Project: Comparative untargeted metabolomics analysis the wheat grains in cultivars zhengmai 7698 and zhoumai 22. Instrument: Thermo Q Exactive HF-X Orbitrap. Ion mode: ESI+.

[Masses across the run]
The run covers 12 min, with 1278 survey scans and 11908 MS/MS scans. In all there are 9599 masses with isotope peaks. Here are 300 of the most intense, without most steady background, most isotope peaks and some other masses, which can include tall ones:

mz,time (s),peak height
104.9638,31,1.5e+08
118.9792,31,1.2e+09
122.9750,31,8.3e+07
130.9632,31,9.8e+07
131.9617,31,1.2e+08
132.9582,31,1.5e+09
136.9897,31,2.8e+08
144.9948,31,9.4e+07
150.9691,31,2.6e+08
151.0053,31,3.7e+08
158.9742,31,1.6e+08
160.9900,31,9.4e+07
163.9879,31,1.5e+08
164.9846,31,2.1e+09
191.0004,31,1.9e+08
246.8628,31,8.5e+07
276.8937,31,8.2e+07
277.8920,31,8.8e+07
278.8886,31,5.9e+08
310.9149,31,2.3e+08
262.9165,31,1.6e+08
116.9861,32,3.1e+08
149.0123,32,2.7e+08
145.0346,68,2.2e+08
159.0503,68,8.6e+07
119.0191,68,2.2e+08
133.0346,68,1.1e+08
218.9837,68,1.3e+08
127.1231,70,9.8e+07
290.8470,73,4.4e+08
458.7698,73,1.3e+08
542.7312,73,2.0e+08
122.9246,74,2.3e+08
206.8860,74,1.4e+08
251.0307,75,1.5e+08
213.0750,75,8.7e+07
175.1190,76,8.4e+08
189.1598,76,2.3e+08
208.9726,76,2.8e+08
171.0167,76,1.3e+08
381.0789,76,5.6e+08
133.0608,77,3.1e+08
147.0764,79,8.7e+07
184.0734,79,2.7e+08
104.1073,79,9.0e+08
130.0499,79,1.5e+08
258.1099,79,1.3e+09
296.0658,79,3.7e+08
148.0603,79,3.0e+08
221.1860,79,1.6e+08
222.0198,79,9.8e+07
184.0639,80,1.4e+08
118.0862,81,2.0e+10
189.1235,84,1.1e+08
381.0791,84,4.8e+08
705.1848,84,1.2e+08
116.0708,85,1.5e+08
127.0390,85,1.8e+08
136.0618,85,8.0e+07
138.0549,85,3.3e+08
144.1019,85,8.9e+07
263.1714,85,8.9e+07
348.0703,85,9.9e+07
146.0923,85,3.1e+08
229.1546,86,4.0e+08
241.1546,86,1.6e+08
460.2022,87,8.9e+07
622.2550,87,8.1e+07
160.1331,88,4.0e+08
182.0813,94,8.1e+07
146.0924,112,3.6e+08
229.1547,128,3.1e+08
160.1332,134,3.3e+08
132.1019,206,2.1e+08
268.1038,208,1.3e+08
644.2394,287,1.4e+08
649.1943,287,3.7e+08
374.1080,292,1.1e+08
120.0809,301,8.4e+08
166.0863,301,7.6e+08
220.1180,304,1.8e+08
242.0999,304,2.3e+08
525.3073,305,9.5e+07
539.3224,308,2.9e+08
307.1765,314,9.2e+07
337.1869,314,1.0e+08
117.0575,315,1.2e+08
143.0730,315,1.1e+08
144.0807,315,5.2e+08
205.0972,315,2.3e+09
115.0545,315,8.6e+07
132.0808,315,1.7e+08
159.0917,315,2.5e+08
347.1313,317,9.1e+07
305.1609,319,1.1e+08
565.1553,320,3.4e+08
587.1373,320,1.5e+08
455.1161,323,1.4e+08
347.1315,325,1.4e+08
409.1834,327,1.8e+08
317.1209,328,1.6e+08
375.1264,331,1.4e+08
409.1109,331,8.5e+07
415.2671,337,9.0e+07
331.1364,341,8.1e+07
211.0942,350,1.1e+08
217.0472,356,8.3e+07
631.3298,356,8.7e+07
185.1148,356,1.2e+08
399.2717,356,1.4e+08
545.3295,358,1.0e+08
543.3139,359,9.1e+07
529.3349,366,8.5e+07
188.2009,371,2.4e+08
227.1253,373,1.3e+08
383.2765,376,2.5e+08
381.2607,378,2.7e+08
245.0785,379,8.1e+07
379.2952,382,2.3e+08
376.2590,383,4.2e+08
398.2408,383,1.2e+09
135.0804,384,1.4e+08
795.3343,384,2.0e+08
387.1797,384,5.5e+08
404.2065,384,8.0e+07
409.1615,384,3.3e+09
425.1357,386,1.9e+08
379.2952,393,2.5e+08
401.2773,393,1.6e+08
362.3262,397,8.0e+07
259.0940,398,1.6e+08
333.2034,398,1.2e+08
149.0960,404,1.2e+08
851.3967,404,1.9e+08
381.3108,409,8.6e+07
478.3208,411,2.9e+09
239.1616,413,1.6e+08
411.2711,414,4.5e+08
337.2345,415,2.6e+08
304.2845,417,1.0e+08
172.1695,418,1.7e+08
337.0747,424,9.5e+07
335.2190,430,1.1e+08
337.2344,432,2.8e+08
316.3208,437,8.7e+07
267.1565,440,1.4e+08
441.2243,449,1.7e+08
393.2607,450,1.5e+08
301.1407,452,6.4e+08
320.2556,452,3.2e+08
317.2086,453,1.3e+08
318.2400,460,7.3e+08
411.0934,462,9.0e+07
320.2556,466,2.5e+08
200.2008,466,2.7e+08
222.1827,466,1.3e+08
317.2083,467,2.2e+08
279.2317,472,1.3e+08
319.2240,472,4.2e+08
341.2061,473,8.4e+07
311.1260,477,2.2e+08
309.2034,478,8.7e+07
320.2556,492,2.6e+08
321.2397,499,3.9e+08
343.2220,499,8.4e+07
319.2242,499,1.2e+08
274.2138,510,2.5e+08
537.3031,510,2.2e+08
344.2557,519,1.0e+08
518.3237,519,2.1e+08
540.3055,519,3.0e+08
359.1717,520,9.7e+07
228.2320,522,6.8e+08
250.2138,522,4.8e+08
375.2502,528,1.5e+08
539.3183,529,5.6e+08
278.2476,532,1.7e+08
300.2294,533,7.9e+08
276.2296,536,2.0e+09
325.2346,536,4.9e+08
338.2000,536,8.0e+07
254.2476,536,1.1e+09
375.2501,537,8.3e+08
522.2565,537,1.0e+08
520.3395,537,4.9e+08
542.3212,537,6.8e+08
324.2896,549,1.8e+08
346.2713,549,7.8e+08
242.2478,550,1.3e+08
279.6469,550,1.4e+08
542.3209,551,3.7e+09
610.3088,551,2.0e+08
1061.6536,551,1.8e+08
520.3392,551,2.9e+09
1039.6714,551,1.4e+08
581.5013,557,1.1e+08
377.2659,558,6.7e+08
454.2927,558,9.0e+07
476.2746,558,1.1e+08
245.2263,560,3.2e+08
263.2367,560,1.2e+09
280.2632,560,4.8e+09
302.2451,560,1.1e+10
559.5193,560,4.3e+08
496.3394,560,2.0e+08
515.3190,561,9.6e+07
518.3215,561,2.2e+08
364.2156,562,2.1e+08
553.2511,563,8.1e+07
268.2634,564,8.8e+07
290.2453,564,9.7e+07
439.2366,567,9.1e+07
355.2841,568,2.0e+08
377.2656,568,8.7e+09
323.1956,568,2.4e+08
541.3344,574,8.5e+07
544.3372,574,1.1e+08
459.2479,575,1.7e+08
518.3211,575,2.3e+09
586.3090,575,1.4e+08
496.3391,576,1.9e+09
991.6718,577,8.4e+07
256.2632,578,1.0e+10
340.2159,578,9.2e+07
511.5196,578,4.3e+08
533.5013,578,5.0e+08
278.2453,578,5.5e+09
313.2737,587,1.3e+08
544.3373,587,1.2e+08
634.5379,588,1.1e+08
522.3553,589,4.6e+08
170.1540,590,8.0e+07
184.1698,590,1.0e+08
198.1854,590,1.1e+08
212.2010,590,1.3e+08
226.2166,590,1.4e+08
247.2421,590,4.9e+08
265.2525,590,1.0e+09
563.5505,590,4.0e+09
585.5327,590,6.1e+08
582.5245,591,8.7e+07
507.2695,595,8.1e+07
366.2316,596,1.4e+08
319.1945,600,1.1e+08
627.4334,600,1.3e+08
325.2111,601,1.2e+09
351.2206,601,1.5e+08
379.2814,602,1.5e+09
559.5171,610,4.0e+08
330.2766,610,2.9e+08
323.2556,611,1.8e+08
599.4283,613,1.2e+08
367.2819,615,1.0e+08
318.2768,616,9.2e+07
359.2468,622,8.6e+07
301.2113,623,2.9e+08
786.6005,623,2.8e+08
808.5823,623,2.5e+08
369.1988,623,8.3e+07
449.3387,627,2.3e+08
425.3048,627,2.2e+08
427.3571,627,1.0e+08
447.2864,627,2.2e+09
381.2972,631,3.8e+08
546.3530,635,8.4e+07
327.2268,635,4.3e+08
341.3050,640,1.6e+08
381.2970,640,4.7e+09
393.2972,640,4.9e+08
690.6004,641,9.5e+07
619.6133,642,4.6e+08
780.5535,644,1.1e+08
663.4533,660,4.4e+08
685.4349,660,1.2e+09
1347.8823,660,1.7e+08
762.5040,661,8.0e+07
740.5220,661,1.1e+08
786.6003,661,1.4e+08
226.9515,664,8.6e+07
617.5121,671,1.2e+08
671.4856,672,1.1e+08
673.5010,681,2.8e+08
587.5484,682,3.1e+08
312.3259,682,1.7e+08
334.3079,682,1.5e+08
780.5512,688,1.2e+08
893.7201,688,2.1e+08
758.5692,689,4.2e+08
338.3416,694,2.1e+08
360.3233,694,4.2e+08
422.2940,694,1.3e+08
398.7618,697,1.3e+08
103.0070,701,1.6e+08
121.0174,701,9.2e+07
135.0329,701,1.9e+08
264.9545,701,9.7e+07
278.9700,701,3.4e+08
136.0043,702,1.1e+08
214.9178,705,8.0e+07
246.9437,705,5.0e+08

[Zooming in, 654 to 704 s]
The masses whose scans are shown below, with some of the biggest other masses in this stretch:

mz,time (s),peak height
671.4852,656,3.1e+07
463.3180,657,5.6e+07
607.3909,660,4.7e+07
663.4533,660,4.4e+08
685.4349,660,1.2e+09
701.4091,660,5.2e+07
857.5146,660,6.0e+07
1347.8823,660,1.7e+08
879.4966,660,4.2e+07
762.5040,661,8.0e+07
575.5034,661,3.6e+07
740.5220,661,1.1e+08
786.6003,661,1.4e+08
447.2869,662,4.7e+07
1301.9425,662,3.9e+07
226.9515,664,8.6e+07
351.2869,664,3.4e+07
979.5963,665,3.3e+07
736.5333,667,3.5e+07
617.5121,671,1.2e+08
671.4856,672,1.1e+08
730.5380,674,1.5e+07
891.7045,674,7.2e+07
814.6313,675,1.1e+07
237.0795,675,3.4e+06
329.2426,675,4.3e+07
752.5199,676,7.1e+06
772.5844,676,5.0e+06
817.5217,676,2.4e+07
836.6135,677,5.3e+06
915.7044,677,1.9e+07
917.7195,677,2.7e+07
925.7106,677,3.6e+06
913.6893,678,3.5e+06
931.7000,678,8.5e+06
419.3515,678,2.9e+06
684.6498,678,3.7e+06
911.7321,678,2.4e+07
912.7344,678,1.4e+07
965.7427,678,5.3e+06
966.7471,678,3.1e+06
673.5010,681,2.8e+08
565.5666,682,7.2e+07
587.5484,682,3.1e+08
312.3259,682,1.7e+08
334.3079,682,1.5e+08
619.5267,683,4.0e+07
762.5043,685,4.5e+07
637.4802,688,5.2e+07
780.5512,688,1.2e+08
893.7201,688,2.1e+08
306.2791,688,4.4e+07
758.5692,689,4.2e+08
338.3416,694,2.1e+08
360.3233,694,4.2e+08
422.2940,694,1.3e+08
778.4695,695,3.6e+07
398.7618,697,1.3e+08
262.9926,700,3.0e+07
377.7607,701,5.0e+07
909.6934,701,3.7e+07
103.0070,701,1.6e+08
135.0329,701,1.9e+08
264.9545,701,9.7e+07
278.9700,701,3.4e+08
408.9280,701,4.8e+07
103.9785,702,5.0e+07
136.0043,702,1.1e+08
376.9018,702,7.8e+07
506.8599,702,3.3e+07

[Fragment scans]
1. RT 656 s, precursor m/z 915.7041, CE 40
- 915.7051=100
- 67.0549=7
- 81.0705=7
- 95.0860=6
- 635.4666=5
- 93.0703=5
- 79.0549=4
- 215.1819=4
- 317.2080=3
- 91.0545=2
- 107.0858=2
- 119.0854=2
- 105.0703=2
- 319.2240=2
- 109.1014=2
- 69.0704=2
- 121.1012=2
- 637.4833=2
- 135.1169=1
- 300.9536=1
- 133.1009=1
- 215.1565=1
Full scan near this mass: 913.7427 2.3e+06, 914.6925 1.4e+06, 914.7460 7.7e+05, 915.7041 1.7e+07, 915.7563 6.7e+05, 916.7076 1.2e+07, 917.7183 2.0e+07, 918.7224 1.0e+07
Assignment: Ion C57H96NaO7+, likely [M+Na]+ of C57H96O7; structure open.
Peak assignments:
  67.0549: C5H7+
  69.0704: C5H9+
  79.0549: C6H7+
  81.0705: C6H9+
  91.0545: C7H7+
  93.0703: C7H9+
  95.0860: C7H11+
  105.0703: C8H9+
  107.0858: C8H11+
  109.1014: C8H13+
  119.0854: C9H11+
  121.1012: C9H13+
  133.1009: C10H13+
  135.1169: C10H15+
  915.7051: precursor

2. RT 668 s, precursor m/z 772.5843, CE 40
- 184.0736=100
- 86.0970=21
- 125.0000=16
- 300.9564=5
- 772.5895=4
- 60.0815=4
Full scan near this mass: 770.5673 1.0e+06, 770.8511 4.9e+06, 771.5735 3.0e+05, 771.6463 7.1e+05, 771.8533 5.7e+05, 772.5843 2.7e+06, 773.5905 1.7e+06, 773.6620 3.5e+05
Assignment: The ion is C43H83NO8P+. Class: Glycerophospholipids.
Peak assignments:
  86.0970: C5H12N+
  125.0000: C2H6O4P+
  184.0736: C5H15NO4P+
  772.5895: precursor

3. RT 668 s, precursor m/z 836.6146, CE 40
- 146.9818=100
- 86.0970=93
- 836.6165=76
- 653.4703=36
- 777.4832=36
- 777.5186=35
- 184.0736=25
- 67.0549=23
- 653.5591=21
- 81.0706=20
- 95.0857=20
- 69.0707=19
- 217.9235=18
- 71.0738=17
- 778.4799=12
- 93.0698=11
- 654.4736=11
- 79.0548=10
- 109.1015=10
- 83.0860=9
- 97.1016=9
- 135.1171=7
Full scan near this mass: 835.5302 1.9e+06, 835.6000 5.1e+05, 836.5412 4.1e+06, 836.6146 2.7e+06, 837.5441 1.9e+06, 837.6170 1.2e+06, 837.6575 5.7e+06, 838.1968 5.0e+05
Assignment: Likely the lipid PC 38:2 (C46H88NO8P, [M+Na]+). This ion alone may not settle the call. The spectrum may be mixed.
Peak assignments:
  67.0549: C5H7+
  69.0707: C5H9+
  79.0548: C6H7+
  81.0706: C6H9+
  83.0860: C6H11+
  86.0970: C5H12N+
  93.0698: C7H9+
  95.0857: C7H11+
  97.1016: C7H13+
  109.1015: C8H13+
  135.1171: C10H15+
  146.9818: C2H5NaO4P+
  217.9235: C3NaO8P+•
  836.6165: precursor

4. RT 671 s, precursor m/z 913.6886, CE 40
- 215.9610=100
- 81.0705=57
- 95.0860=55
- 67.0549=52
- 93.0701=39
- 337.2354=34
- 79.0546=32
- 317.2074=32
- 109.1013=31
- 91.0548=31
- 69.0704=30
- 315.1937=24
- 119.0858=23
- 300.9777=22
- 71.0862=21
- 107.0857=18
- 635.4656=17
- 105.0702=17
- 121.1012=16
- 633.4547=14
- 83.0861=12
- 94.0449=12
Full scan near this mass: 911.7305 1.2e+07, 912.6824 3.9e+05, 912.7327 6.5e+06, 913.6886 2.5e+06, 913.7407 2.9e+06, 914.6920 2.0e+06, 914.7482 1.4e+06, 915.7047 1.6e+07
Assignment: Tentative composition C57H94NaO7+. The spectrum may be mixed.
Peak assignments:
  67.0549: C5H7+
  69.0704: C5H9+
  71.0862: C5H11+
  79.0546: C6H7+
  81.0705: C6H9+
  83.0861: C6H11+
  91.0548: C7H7+
  93.0701: C7H9+
  95.0860: C7H11+
  105.0702: C8H9+
  107.0857: C8H11+
  109.1013: C8H13+
  119.0858: C9H11+
  121.1012: C9H13+
  315.1937: C18H28NaO3+
  337.2354: C18H34NaO4+
  633.4547: C41H61O5+
  635.4656: C39H64NaO5+

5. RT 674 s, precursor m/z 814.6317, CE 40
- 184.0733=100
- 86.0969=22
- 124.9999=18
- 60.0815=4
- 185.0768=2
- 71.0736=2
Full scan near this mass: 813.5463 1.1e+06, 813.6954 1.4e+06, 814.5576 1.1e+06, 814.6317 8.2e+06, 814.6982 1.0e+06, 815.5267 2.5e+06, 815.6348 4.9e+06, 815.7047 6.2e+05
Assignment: Appears at about the same time as scan 3, and together they fit one molecule, C46H88NO8P, as [M+Na]+ there and [M+H]+ here. Level 3: PC 38:2 | C46H88NO8P | [M+H]+.
Peak assignments:
  86.0969: C5H12N+
  124.9999: C2H6O4P+
  184.0733: C5H15NO4P+

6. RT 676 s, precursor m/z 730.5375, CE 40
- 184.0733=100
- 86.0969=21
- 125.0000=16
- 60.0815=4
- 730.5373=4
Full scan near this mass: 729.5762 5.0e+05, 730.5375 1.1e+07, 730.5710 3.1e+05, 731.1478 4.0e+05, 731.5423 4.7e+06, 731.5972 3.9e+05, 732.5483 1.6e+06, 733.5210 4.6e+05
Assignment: Fragments are those of a phosphatidylcholine. Mass fits PC 32:2, C40H76NO8P, as [M+H]+.
Peak assignments:
  86.0969: C5H12N+
  125.0000: C2H6O4P+
  184.0733: C5H15NO4P+
  730.5373: precursor

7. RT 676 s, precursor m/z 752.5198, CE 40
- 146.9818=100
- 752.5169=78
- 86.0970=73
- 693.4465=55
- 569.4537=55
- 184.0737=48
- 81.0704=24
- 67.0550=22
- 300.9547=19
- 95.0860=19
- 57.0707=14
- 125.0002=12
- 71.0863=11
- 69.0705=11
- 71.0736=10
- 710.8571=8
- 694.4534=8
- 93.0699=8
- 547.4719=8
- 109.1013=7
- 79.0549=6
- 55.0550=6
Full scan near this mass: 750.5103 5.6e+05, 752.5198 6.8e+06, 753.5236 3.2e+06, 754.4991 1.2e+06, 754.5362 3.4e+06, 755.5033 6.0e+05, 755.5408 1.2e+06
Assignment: Appears at about the same time as scan 6, and the two masses fit one molecule, C40H76NO8P, as [M+H]+ there and [M+Na]+ here. That would make the ion C40H76NNaO8P+.
Peak assignments:
  67.0550: C5H7+
  71.0863: C5H11+
  79.0549: C6H7+
  81.0704: C6H9+
  86.0970: C5H12N+
  93.0699: C7H9+
  95.0860: C7H11+
  109.1013: C8H13+
  146.9818: C2H5NaO4P+
  693.4465: C37H67NaO8P+ (loss of C3H9N)
  752.5169: precursor

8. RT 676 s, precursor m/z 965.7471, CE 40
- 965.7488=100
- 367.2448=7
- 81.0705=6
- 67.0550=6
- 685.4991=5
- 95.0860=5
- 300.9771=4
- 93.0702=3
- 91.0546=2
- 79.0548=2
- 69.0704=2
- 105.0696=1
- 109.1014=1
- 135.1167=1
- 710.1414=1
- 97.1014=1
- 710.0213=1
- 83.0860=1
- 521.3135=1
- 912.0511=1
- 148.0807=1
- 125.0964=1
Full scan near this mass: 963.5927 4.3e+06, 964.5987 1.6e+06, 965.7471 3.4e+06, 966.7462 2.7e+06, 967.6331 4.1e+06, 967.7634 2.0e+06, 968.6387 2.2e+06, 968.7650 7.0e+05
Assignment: Fragments with one fitting formula: 135.1167 C10H15+, 125.0964 C8H13O+, 109.1014 C8H13+, 97.1014 C7H13+, 95.0860 C7H11+, 93.0702 C7H9+, 91.0546 C7H7+, 83.0860 C6H11+, 81.0705 C6H9+, 79.0548 C6H7+, 69.0704 C5H9+, 67.0550 C5H7+. Commonly read as 91.0546 (benzyl or tropylium), though other structures fit.

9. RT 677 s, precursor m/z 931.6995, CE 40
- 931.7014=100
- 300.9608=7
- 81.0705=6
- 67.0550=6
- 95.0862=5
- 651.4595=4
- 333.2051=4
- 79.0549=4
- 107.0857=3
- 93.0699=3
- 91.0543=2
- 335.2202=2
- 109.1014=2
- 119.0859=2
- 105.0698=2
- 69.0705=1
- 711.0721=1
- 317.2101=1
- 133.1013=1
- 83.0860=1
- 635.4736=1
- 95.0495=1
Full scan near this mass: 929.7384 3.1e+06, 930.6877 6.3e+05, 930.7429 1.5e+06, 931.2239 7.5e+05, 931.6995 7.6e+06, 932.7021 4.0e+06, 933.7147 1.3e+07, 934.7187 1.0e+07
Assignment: Tentative composition C57H96NaO8+.
Peak assignments:
  67.0550: C5H7+
  69.0705: C5H9+
  79.0549: C6H7+
  81.0705: C6H9+
  83.0860: C6H11+
  91.0543: C7H7+
  93.0699: C7H9+
  95.0495: C6H7O+
  95.0862: C7H11+
  105.0698: C8H9+
  107.0857: C8H11+
  109.1014: C8H13+
  119.0859: C9H11+
  133.1013: C10H13+
  317.2101: C18H30NaO3+
  333.2051: C18H30NaO4+
  335.2202: C18H32NaO4+
  651.4595: C39H64NaO6+
  931.7014: precursor

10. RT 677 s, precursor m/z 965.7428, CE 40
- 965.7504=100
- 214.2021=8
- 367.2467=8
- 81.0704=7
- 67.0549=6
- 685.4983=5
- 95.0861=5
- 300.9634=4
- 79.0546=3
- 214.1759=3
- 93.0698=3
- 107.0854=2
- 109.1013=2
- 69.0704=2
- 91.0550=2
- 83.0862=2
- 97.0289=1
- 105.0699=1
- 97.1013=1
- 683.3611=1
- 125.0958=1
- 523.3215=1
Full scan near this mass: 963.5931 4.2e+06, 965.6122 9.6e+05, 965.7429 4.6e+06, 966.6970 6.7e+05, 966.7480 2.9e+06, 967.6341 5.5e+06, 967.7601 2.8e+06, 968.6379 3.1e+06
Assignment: Fragments with one fitting formula: 109.1013 C8H13+, 107.0854 C8H11+, 105.0699 C8H9+, 97.1013 C7H13+, 97.0289 C5H5O2+, 95.0861 C7H11+, 93.0698 C7H9+, 91.0550 C7H7+, 83.0862 C6H11+, 81.0704 C6H9+, 79.0546 C6H7+, 69.0704 C5H9+, 67.0549 C5H7+. Commonly read as 91.0550 (benzyl or tropylium), though other structures fit.

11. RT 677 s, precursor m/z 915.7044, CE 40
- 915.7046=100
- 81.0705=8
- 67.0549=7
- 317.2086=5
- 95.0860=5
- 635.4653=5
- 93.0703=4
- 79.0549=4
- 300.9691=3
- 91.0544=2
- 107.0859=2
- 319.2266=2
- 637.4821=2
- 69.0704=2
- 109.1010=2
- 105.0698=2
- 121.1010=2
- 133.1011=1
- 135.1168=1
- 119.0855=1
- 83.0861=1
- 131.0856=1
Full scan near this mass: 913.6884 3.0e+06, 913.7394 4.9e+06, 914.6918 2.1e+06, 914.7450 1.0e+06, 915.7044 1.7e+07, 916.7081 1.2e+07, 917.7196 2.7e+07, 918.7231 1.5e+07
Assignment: Ion C57H96NaO7+, likely [M+Na]+ of C57H96O7; structure open.
Peak assignments:
  67.0549: C5H7+
  69.0704: C5H9+
  79.0549: C6H7+
  81.0705: C6H9+
  83.0861: C6H11+
  91.0544: C7H7+
  93.0703: C7H9+
  95.0860: C7H11+
  105.0698: C8H9+
  107.0859: C8H11+
  109.1010: C8H13+
  119.0855: C9H11+
  121.1010: C9H13+
  131.0856: C10H11+
  133.1011: C10H13+
  135.1168: C10H15+
  317.2086: C18H30NaO3+
  319.2266: C20H31O3+
  635.4653: C39H64NaO5+
  637.4821: C39H66NaO5+
  915.7046: precursor

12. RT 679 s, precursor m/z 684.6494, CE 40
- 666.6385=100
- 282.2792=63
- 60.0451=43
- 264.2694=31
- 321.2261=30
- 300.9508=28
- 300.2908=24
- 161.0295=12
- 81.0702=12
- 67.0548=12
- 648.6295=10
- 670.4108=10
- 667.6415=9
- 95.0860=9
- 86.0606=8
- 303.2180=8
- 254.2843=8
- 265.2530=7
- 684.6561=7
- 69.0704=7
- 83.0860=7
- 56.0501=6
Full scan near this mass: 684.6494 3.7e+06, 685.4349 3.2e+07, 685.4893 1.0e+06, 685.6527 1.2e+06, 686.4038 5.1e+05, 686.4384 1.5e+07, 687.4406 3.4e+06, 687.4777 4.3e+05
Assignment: The ion is C42H86NO5+.
Peak assignments:
  56.0501: C3H6N+
  60.0451: C2H6NO+
  67.0548: C5H7+
  69.0704: C5H9+
  81.0702: C6H9+
  83.0860: C6H11+
  86.0606: C4H8NO+
  95.0860: C7H11+
  254.2843: C17H36N+
  264.2694: C18H34N+
  265.2530: C18H33O+
  282.2792: C18H36NO+
  300.2908: C18H38NO2+
  303.2180: C16H31O5+
  648.6295: C42H82NO3+ (loss of 2 H2O)
  684.6561: precursor

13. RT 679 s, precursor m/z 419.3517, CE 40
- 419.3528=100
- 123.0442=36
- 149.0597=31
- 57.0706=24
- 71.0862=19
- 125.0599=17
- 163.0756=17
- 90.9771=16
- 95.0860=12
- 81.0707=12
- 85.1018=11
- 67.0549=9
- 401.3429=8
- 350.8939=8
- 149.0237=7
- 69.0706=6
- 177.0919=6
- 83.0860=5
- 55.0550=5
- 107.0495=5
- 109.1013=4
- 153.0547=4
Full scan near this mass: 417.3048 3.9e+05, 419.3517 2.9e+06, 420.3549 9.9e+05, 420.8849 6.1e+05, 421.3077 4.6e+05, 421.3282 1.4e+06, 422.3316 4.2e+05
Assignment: [M+H]+ of C27H46O3; a weak lead is 1-(3,5-dihydroxyphenyl)henicosan-2-one, CCCCCCCCCCCCCCCCCCCC(=O)Cc1cc(O)cc(O)c1 or something close to it.
Peak assignments:
  55.0550: C4H7+
  57.0706: C4H9+
  67.0549: C5H7+
  69.0706: C5H9+
  71.0862: C5H11+
  81.0707: C6H9+
  83.0860: C6H11+
  85.1018: C6H13+
  95.0860: C7H11+
  107.0495: C7H7O+
  109.1013: C8H13+
  123.0442: C7H7O2+
  125.0599: C7H9O2+
  149.0597: C9H9O2+
  153.0547: C8H9O3+
  163.0756: C10H11O2+
  177.0919: C11H13O2+
  401.3429: C27H45O2+ (loss of H2O)
  419.3528: precursor
Candidates for C27H46O3 [M+H]+, with the chance of each:
  1-(3,5-dihydroxyphenyl)henicosan-2-one, CCCCCCCCCCCCCCCCCCCC(=O)Cc1cc(O)cc(O)c1 (35%)
  none of these (65%)

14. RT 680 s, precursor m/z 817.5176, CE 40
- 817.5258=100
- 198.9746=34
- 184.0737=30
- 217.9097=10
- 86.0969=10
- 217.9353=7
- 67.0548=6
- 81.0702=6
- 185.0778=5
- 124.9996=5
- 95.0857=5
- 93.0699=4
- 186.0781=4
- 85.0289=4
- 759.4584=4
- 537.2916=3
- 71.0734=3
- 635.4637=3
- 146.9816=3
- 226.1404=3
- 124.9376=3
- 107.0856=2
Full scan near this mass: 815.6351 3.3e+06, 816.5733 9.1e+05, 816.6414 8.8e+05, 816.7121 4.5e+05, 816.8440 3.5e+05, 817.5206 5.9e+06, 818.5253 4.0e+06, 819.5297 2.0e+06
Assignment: Fragments with one fitting formula: 107.0856 C8H11+, 95.0857 C7H11+, 93.0699 C7H9+, 86.0969 C5H12N+, 85.0289 C4H5O2+, 81.0702 C6H9+, 67.0548 C5H7+.

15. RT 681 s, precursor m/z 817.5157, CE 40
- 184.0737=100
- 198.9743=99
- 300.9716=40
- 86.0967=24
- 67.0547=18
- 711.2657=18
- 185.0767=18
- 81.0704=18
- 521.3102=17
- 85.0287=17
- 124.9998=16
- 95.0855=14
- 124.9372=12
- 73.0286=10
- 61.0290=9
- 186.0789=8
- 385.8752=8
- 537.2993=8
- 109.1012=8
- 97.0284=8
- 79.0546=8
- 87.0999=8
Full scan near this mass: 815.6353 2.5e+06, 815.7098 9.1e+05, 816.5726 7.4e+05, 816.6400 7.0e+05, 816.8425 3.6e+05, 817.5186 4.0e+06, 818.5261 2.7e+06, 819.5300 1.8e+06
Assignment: Fragments with one fitting formula: 109.1012 C8H13+, 97.0284 C5H5O2+, 95.0855 C7H11+, 86.0967 C5H12N+, 85.0287 C4H5O2+, 81.0704 C6H9+, 79.0546 C6H7+, 73.0286 C3H5O2+, 67.0547 C5H7+, 61.0290 C2H5O2+.

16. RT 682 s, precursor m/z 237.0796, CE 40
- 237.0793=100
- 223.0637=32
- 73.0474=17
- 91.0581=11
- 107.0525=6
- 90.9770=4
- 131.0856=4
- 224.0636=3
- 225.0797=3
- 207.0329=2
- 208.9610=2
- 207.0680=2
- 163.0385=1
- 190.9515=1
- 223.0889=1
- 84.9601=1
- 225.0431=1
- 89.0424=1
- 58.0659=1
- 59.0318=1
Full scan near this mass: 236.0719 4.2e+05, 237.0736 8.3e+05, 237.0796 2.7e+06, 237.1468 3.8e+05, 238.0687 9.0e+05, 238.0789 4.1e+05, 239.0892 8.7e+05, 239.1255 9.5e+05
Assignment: Reads as siloxane background ion.

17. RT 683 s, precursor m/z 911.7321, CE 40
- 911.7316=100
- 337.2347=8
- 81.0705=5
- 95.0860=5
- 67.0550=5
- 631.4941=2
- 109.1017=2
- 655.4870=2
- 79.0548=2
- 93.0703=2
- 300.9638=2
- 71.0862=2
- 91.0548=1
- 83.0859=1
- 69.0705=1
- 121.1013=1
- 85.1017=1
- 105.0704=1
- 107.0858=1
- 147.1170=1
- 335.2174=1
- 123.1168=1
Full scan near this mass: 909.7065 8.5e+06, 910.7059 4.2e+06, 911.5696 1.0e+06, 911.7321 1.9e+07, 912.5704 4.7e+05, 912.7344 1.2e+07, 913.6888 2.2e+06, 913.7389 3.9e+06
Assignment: Tentative composition C55H100NaO8+.
Peak assignments:
  67.0550: C5H7+
  69.0705: C5H9+
  71.0862: C5H11+
  79.0548: C6H7+
  81.0705: C6H9+
  83.0859: C6H11+
  85.1017: C6H13+
  91.0548: C7H7+
  93.0703: C7H9+
  95.0860: C7H11+
  105.0704: C8H9+
  107.0858: C8H11+
  109.1017: C8H13+
  121.1013: C9H13+
  123.1168: C9H15+
  147.1170: C11H15+
  337.2347: C18H34NaO4+
  911.7316: precursor

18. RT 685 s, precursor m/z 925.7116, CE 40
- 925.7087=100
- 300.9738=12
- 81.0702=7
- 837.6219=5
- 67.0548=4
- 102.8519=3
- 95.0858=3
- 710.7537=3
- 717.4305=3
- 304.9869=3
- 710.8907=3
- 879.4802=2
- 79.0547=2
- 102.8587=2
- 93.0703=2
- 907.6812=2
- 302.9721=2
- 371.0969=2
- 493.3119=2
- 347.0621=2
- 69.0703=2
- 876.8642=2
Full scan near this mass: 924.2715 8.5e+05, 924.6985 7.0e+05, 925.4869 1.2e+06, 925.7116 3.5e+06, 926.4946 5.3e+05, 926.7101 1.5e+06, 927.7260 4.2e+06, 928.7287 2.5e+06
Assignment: Fragments with one fitting formula: 95.0858 C7H11+, 93.0703 C7H9+, 81.0702 C6H9+, 79.0547 C6H7+, 69.0703 C5H9+, 67.0548 C5H7+.

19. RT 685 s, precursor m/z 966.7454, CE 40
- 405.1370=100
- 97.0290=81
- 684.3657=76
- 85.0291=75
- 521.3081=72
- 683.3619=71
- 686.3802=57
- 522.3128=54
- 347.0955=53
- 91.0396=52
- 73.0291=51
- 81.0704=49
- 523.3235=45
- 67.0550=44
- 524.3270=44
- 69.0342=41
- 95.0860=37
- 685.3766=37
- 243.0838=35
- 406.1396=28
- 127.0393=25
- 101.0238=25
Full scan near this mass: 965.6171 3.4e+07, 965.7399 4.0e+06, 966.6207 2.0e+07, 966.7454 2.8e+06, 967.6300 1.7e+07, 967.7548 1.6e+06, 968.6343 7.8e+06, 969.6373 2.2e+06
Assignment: Fragments with one fitting formula: 127.0393 C6H7O3+, 101.0238 C4H5O3+, 97.0290 C5H5O2+, 95.0860 C7H11+, 91.0396 C3H7O3+, 85.0291 C4H5O2+, 81.0704 C6H9+, 73.0291 C3H5O2+, 69.0342 C4H5O+, 67.0550 C5H7+. The spectrum may be mixed.

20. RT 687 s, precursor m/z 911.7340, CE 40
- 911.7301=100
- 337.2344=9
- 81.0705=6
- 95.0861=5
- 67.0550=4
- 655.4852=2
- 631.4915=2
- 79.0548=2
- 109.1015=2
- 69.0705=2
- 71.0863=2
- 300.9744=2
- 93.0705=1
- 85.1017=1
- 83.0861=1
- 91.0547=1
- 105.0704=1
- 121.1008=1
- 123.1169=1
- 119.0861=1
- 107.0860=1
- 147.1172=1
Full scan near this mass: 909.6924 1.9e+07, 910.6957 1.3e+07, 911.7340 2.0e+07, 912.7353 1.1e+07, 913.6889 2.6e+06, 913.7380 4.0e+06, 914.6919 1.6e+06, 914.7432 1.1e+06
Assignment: Tentative composition C55H100NaO8+.
Peak assignments:
  67.0550: C5H7+
  69.0705: C5H9+
  71.0863: C5H11+
  79.0548: C6H7+
  81.0705: C6H9+
  83.0861: C6H11+
  85.1017: C6H13+
  91.0547: C7H7+
  93.0705: C7H9+
  95.0861: C7H11+
  105.0704: C8H9+
  107.0860: C8H11+
  109.1015: C8H13+
  119.0861: C9H11+
  121.1008: C9H13+
  123.1169: C9H15+
  147.1172: C11H15+
  631.4915: C37H68NaO6+
  911.7301: precursor

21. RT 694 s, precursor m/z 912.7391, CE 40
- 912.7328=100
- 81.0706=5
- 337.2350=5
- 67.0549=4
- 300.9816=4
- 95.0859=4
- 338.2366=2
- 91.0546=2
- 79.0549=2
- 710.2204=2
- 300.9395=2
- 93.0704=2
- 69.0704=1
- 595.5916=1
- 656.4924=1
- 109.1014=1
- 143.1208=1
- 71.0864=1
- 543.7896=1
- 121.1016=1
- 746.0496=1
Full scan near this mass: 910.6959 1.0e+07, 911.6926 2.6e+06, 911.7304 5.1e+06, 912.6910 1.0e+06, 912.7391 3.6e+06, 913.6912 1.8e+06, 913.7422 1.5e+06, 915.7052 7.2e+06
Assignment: Fragments with one fitting formula: 121.1016 C9H13+, 109.1014 C8H13+, 95.0859 C7H11+, 93.0704 C7H9+, 91.0546 C7H7+, 81.0706 C6H9+, 79.0549 C6H7+, 69.0704 C5H9+, 67.0549 C5H7+. Commonly read as 91.0546 (benzyl or tropylium), though other structures fit.

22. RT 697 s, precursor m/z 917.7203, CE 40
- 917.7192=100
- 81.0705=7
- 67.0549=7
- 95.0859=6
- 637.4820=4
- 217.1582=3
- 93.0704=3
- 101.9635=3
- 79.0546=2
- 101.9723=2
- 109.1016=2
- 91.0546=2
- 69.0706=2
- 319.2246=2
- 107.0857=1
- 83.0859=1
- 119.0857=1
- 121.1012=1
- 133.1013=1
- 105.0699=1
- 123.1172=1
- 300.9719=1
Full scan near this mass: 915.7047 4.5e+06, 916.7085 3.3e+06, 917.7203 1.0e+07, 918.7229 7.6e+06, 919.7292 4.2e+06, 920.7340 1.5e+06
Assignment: Tentative composition C57H98NaO7+.
Peak assignments:
  67.0549: C5H7+
  69.0706: C5H9+
  79.0546: C6H7+
  81.0705: C6H9+
  83.0859: C6H11+
  91.0546: C7H7+
  93.0704: C7H9+
  95.0859: C7H11+
  105.0699: C8H9+
  107.0857: C8H11+
  109.1016: C8H13+
  119.0857: C9H11+
  121.1012: C9H13+
  123.1172: C9H15+
  133.1013: C10H13+
  319.2246: C18H32NaO3+
  637.4820: C39H66NaO5+
  917.7192: precursor

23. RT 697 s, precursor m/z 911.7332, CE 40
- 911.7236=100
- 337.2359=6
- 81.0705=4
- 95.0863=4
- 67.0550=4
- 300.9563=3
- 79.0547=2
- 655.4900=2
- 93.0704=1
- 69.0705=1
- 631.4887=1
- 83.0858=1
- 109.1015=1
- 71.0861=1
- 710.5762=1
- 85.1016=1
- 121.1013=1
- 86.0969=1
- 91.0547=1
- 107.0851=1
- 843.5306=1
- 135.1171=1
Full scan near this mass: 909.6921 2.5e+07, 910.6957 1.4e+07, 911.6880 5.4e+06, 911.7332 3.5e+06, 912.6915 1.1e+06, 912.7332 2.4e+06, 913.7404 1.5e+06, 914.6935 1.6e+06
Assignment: Fragments with one fitting formula: 135.1171 C10H15+, 121.1013 C9H13+, 109.1015 C8H13+, 95.0863 C7H11+, 93.0704 C7H9+, 91.0547 C7H7+, 86.0969 C5H12N+, 85.1016 C6H13+, 83.0858 C6H11+, 81.0705 C6H9+, 79.0547 C6H7+, 71.0861 C5H11+, 69.0705 C5H9+, 67.0550 C5H7+. The spectrum may be mixed.

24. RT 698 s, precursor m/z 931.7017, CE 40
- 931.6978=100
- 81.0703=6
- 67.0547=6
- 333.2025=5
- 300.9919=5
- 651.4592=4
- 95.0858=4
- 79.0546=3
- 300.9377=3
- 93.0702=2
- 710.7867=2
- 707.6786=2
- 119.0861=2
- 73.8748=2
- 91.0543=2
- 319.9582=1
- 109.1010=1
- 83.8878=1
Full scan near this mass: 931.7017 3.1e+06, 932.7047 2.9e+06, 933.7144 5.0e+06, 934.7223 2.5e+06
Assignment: Tentative composition C57H96NaO8+.
Peak assignments:
  67.0547: C5H7+
  79.0546: C6H7+
  81.0703: C6H9+
  91.0543: C7H7+
  93.0702: C7H9+
  95.0858: C7H11+
  109.1010: C8H13+
  119.0861: C9H11+
  651.4592: C39H64NaO6+
  931.6978: precursor

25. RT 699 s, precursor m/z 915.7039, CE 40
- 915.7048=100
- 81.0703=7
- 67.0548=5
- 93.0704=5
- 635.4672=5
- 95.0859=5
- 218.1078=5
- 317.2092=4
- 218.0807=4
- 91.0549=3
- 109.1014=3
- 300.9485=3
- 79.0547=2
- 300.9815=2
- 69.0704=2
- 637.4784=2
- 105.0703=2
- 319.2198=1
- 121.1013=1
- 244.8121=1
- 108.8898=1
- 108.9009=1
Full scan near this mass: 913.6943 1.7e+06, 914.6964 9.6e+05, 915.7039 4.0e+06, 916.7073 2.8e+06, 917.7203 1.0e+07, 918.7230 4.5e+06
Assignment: Ion C57H96NaO7+, likely [M+Na]+ of C57H96O7; structure open.
Peak assignments:
  67.0548: C5H7+
  69.0704: C5H9+
  79.0547: C6H7+
  81.0703: C6H9+
  91.0549: C7H7+
  93.0704: C7H9+
  95.0859: C7H11+
  105.0703: C8H9+
  109.1014: C8H13+
  121.1013: C9H13+
  317.2092: C18H30NaO3+
  915.7048: precursor

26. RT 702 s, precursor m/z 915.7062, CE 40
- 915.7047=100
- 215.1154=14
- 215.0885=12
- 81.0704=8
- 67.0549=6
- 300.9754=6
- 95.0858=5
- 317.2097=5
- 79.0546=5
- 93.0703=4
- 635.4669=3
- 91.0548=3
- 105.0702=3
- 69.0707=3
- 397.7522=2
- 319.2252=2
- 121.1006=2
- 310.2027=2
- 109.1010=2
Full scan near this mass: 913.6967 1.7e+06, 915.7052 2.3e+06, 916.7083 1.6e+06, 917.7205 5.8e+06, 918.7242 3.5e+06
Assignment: Tentative composition C57H96NaO7+. This scan alone may not settle the call.
Peak assignments:
  67.0549: C5H7+
  69.0707: C5H9+
  79.0546: C6H7+
  81.0704: C6H9+
  91.0548: C7H7+
  93.0703: C7H9+
  95.0858: C7H11+
  105.0702: C8H9+
  109.1010: C8H13+
  121.1006: C9H13+
  317.2097: C18H30NaO3+
  319.2252: C18H32NaO3+
  915.7047: precursor

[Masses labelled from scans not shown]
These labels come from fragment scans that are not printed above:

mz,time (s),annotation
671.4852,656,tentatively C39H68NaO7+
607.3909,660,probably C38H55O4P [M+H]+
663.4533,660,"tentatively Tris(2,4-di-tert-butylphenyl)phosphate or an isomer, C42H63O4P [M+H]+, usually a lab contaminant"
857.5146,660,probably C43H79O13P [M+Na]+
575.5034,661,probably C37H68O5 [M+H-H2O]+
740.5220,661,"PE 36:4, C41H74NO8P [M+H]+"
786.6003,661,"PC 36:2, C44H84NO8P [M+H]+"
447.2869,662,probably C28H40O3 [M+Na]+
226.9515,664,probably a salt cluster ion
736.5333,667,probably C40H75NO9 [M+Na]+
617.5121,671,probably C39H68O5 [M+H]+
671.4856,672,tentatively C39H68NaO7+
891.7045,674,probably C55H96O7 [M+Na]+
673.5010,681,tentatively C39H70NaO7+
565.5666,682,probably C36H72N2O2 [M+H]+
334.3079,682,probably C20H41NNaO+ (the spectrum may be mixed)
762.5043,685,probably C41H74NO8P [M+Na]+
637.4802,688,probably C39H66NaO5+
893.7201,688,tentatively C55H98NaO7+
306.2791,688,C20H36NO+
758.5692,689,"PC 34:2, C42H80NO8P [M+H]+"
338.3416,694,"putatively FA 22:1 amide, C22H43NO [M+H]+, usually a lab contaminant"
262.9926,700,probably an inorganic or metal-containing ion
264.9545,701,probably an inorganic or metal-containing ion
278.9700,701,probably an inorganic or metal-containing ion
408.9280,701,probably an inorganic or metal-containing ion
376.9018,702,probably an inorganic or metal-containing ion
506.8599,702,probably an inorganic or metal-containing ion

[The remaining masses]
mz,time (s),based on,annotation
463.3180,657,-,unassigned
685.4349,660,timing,"probably [M+Na]+ of the molecule that gives 663.4533 (tentatively Tris(2,4-di-tert-butylphenyl)phosphate or an isomer), usually a lab contaminant"
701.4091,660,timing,"probably [M+K]+ of the molecule that gives 663.4533 (tentatively Tris(2,4-di-tert-butylphenyl)phosphate or an isomer), usually a lab contaminant"
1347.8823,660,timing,"probably [2M+Na]+ of the molecule that gives 663.4533 (tentatively Tris(2,4-di-tert-butylphenyl)phosphate or an isomer), usually a lab contaminant"
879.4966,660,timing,probably [M+2Na-H]+ of the molecule that gives 857.5146 (C43H79O13P)
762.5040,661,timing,probably [M+Na]+ of the molecule that gives 740.5220 (PE 36:4)
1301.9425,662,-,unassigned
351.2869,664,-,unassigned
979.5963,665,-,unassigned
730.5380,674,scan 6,"PC 32:2, C40H76NO8P [M+H]+"
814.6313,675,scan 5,"PC 38:2, C46H88NO8P [M+H]+"
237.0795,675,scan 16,probably a siloxane background ion
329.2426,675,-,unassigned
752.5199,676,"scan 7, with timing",probably [M+Na]+ of the molecule that gives 730.5380 (PC 32:2)
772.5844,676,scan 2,C43H83NO8P+
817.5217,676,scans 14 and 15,unassigned
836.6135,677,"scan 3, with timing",probably [M+Na]+ of the molecule that gives 814.6313 (PC 38:2)
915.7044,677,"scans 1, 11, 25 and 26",probably C57H96O7 [M+Na]+
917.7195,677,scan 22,tentatively C57H98NaO7+
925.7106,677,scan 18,unassigned
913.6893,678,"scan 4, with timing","tentatively C57H94NaO7+ (the spectrum may be mixed), though it may just be [M+2Na-H]+ of the molecule that gives 891.7045 (C55H96O7)"
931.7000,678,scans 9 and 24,tentatively C57H96NaO8+
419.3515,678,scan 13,"tentatively 1-(3,5-dihydroxyphenyl)henicosan-2-one or an isomer, C27H46O3 [M+H]+"
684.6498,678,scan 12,C42H86NO5+
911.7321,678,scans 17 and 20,tentatively C55H100NaO8+
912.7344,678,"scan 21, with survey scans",probably an isotope peak of 911.7321
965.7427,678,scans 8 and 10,unassigned
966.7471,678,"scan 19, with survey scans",probably an isotope peak of 965.7427
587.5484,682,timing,probably [M+Na]+ of the molecule that gives 565.5666 (C36H72N2O2)
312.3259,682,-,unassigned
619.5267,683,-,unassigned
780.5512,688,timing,probably [M+Na]+ of the molecule that gives 758.5692 (PC 34:2)
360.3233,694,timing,"probably [M+Na]+ of the molecule that gives 338.3416 (putatively FA 22:1 amide), usually a lab contaminant"
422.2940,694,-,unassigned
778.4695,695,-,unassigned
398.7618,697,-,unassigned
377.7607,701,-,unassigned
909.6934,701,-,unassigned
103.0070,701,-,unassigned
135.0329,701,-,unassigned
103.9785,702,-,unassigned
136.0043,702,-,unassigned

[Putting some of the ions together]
- At 660 s, 4 masses probably come from one molecule, tentatively Tris(2,4-di-tert-butylphenyl)phosphate or an isomer (C42H63O4P), usually a lab contaminant: 663.4533 [M+H]+, 685.4349 [M+Na]+, 701.4091 [M+K]+ and 1347.8823 [2M+Na]+.
- At 660 s, 2 masses probably come from one molecule, C43H79O13P: 857.5146 [M+Na]+ and 879.4966 [M+2Na-H]+.
- At 661 s, 2 masses probably come from one molecule, PE 36:4 (C41H74NO8P): 740.5220 [M+H]+ and 762.5040 [M+Na]+.
- At 674 s, 2 masses probably come from one molecule, PC 32:2 (C40H76NO8P): 730.5380 [M+H]+ and 752.5199 [M+Na]+.
- At 675 s, 2 masses probably come from one molecule, PC 38:2 (C46H88NO8P): 814.6313 [M+H]+ and 836.6135 [M+Na]+.
- At 682 s, 2 masses probably come from one molecule, C36H72N2O2: 565.5666 [M+H]+ and 587.5484 [M+Na]+.
- At 689 s, 2 masses probably come from one molecule, PC 34:2 (C42H80NO8P): 758.5692 [M+H]+ and 780.5512 [M+Na]+.
- At 694 s, 2 masses probably come from one molecule, putatively FA 22:1 amide (C22H43NO), usually a lab contaminant: 338.3416 [M+H]+ and 360.3233 [M+Na]+.